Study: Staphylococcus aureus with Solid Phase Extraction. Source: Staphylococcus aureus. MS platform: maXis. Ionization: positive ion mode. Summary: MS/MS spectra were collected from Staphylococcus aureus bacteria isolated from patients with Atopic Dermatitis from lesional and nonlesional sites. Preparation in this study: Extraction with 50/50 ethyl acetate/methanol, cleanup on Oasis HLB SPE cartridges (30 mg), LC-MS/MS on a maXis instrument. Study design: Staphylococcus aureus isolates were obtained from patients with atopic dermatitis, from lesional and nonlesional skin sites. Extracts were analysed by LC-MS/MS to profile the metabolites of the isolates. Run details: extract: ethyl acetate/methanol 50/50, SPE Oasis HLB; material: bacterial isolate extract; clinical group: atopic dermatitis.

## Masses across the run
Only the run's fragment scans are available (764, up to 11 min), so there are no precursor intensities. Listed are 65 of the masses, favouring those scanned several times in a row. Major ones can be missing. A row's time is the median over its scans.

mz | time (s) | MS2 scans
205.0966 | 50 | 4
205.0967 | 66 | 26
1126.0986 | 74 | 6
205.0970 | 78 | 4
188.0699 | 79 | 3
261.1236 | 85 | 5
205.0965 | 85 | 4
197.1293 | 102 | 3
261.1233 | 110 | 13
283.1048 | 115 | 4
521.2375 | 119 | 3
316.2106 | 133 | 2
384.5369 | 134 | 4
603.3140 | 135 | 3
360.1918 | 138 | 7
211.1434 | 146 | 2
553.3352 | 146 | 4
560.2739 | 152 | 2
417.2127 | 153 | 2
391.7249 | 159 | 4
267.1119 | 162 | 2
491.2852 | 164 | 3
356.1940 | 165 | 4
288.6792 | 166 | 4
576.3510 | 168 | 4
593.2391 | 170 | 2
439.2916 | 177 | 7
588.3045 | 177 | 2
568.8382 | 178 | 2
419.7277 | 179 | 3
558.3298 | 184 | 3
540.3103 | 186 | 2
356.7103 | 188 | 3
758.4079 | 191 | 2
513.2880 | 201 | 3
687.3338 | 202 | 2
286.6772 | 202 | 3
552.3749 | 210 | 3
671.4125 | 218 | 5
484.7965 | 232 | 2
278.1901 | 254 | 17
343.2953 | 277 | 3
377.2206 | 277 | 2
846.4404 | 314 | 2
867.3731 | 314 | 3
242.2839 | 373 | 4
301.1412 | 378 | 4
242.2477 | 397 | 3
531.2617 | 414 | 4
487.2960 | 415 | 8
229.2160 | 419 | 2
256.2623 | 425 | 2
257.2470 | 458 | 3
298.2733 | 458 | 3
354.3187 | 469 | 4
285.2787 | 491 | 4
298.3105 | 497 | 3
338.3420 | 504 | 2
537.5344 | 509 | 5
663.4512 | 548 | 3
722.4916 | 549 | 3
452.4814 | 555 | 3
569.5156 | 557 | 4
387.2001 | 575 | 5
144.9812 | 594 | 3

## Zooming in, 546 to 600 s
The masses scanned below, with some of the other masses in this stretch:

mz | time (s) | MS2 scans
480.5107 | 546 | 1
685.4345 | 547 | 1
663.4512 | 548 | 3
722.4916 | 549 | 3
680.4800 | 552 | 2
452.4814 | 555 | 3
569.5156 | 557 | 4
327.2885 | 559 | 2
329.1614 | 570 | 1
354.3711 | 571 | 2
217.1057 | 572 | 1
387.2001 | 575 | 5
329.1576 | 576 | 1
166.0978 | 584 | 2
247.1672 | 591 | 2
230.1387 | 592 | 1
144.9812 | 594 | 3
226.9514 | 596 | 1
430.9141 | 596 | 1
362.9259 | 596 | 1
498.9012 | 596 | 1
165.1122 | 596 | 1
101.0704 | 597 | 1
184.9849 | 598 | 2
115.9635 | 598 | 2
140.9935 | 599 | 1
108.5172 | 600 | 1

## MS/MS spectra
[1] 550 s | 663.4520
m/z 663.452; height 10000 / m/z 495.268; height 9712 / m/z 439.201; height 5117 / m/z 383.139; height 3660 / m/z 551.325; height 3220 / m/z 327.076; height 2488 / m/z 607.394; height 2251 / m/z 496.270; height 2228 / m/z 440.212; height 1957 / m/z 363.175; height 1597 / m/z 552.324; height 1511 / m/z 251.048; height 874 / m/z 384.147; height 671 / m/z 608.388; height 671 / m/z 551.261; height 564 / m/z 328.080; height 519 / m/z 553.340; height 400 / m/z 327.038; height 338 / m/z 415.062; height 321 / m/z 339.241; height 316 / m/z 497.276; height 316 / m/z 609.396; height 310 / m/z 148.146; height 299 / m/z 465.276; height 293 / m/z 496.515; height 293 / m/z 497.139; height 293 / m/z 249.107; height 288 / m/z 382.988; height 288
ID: Tentative: Tris(2,4-di-tert-butylphenyl)phosphate (C42H63O4P, [M+H]+), CC(C)(C)c1ccc(OP(=O)(Oc2ccc(C(C)(C)C)cc2C(C)(C)C)Oc2ccc(C(C)(C)C)cc2C(C)(C)C)c(C(C)(C)C)c1, or a close isomer. Belongs to Organic phosphoric acids and derivatives.
Assigned peaks:
m/z 383.139 C22H24O4P+
m/z 439.201 C26H32O4P+
m/z 495.268 C30H40O4P+
m/z 551.325 C34H48O4P+
m/z 553.340 C34H50O4P+
m/z 607.394 C38H56O4P+ loss of C4H8
m/z 663.452 C42H64O4P+ precursor

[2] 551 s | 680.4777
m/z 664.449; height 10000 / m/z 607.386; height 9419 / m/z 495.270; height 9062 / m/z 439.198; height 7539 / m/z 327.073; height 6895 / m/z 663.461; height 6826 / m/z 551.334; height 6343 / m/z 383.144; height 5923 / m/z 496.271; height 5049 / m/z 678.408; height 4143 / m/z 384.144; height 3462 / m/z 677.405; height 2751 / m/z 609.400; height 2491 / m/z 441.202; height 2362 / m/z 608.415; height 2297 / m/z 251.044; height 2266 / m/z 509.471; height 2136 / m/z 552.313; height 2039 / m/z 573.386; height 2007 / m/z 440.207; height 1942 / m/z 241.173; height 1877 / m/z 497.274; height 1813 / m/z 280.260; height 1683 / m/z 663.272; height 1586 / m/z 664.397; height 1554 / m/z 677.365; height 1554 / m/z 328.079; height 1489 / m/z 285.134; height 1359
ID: Appears at about the same time as scan 1, and the two masses fit one molecule, C42H63O4P, as [M+H]+ there and [M+NH4]+ here. So this ion is probably C42H67NO4P+.
Assigned peaks:
m/z 251.044 C12H12O4P+
m/z 280.260 C18H34NO+
m/z 439.198 C26H32O4P+
m/z 495.270 C30H40O4P+
m/z 509.471 C36H61O+
m/z 607.386 C38H56O4P+ loss of C4H11N
m/z 608.415 C38H59NO3P+ loss of C4H8O
m/z 609.400 C38H58O4P+ loss of C4H9N
m/z 664.449 C41H63NO4P+ loss of CH4

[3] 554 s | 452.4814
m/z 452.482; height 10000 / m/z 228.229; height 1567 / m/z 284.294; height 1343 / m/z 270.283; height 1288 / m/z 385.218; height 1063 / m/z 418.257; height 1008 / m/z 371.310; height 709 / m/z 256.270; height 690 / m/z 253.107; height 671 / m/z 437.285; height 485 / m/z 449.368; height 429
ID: Best ion formula, uncertain: C30H62NO+.

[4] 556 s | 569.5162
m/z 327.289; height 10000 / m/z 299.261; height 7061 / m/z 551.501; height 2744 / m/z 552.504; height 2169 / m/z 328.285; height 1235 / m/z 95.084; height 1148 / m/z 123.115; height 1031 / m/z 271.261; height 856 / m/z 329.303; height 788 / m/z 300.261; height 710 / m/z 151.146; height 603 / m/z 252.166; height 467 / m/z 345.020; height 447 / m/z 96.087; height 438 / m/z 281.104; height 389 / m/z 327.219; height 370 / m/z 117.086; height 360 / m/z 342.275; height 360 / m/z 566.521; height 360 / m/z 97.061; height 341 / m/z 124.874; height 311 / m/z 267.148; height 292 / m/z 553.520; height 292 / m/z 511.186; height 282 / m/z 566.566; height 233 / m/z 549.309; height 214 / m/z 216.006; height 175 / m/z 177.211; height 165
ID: Best ion formula, uncertain: C35H69O5+.
Assigned peaks:
m/z 95.084 C7H11+
m/z 123.115 C9H15+
m/z 151.146 C11H19+
m/z 271.261 C17H35O2+
m/z 327.289 C20H39O3+
m/z 329.303 C20H41O3+
m/z 551.501 C35H67O4+ loss of H2O

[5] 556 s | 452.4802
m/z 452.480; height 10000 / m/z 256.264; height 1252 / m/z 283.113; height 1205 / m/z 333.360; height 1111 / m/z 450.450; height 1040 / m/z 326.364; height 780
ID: Best ion formula, uncertain: C30H62NO+. A better scan would help confirm this.

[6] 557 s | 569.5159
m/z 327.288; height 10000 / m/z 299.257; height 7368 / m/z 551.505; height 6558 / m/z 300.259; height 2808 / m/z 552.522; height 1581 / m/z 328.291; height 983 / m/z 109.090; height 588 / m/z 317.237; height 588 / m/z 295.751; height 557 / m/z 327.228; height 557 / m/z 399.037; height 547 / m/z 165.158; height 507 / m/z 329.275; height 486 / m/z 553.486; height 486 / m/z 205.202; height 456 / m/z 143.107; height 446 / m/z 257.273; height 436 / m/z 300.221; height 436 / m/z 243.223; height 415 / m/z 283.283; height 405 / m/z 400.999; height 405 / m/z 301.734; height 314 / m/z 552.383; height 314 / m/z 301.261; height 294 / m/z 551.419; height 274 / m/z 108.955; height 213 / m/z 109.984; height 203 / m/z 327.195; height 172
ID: Likely formula C35H68O5 ([M+H]+, ion C35H69O5+). A better scan would help confirm this. (p = 0.70).
Assigned peaks:
m/z 143.107 C8H15O2+
m/z 299.257 C18H35O3+
m/z 327.288 C20H39O3+
m/z 551.505 C35H67O4+ loss of H2O
m/z 553.486 C34H65O5+ loss of CH4

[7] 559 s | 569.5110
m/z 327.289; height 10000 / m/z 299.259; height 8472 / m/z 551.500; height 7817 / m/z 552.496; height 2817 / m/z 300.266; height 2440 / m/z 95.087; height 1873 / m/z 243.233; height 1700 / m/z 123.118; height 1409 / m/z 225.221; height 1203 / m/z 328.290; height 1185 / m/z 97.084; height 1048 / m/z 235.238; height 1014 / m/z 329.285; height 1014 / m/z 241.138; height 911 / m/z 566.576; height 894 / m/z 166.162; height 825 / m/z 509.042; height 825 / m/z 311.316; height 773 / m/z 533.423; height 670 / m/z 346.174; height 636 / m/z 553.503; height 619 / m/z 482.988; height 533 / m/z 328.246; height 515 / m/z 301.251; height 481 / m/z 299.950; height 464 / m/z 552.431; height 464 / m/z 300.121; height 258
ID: Best ion formula, uncertain: C35H69O5+.
Assigned peaks:
m/z 95.087 C7H11+
m/z 123.118 C9H15+
m/z 225.221 C15H29O+
m/z 243.233 C15H31O2+
m/z 299.259 C18H35O3+
m/z 301.251 C21H33O+
m/z 327.289 C20H39O3+
m/z 551.500 C35H67O4+ loss of H2O

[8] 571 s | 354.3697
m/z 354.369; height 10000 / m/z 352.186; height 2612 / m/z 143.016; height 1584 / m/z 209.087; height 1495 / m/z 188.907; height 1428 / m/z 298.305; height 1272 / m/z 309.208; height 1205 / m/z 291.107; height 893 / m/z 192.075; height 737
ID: Ion formula C23H48NO+; adduct and structure open. A better scan would help confirm this.

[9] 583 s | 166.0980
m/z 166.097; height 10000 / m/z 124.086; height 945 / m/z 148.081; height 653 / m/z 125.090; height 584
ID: Ion formula C8H12N3O+; adduct and structure open. A better scan would help confirm this.

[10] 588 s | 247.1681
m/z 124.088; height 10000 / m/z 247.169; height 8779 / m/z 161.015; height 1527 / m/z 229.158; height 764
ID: Ion formula C16H23O2+; adduct and structure open. (p = 0.93).
Assigned peaks:
m/z 229.158 C16H21O+ loss of H2O
m/z 247.169 C16H23O2+ precursor

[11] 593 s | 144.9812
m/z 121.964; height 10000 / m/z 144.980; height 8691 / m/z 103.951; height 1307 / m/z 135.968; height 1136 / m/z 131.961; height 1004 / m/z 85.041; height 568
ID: Best ion formula, uncertain: C2H7ClO3P+. A better scan would help confirm this. Much of the strong signal is not assigned to this ion.

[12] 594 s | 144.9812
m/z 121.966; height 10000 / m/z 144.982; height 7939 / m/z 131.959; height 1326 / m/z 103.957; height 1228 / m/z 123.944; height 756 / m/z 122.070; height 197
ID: Likely inorganic or metal-containing ion. (p = 0.80)

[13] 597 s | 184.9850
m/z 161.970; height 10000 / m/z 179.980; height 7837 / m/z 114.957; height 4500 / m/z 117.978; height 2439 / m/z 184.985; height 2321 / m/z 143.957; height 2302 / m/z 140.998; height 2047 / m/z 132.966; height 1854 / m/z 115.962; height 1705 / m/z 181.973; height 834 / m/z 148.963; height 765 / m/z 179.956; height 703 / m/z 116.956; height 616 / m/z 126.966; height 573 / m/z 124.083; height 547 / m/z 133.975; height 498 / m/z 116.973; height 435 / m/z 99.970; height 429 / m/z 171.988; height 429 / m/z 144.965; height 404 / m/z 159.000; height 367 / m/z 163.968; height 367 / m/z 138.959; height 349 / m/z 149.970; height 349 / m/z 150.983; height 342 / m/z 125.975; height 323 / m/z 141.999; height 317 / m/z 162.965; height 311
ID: Likely inorganic or metal-containing ion. (p = 0.80)

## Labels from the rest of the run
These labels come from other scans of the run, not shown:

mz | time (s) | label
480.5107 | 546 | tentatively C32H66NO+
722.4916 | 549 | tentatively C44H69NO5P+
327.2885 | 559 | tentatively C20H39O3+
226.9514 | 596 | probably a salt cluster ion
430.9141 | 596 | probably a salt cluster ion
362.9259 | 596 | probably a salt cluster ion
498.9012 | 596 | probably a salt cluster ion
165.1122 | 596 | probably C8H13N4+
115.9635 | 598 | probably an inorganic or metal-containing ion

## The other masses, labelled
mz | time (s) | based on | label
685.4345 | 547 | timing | probably [M+Na]+ of the molecule that gives 663.4512 (tentatively Tris(2,4-di-tert-butylphenyl)phosphate or an isomer), usually a lab contaminant
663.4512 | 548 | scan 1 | tentatively Tris(2,4-di-tert-butylphenyl)phosphate or an isomer, C42H63O4P [M+H]+, usually a lab contaminant
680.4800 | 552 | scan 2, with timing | probably [M+NH4]+ of the molecule that gives 663.4512 (tentatively Tris(2,4-di-tert-butylphenyl)phosphate or an isomer), usually a lab contaminant
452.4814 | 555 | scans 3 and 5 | tentatively C30H62NO+
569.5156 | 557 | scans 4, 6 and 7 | probably C35H68O5 [M+H]+
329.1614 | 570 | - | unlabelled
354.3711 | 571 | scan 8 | probably C23H48NO+
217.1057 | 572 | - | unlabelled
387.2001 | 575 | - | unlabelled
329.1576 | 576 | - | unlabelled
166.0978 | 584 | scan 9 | probably C8H12N3O+
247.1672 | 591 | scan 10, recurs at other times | C16H23O2+ (perhaps background, or a peak's tail)
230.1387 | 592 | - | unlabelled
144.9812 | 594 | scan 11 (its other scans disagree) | tentatively C2H7ClO3P+ (the spectrum may be mixed)
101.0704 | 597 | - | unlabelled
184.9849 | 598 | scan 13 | probably an inorganic or metal-containing ion
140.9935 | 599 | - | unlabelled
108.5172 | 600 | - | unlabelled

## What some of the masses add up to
- At 548 s, 3 masses probably come from one molecule, tentatively Tris(2,4-di-tert-butylphenyl)phosphate or an isomer (C42H63O4P), usually a lab contaminant: 663.4512 [M+H]+, 685.4345 [M+Na]+ and 680.4800 [M+NH4]+.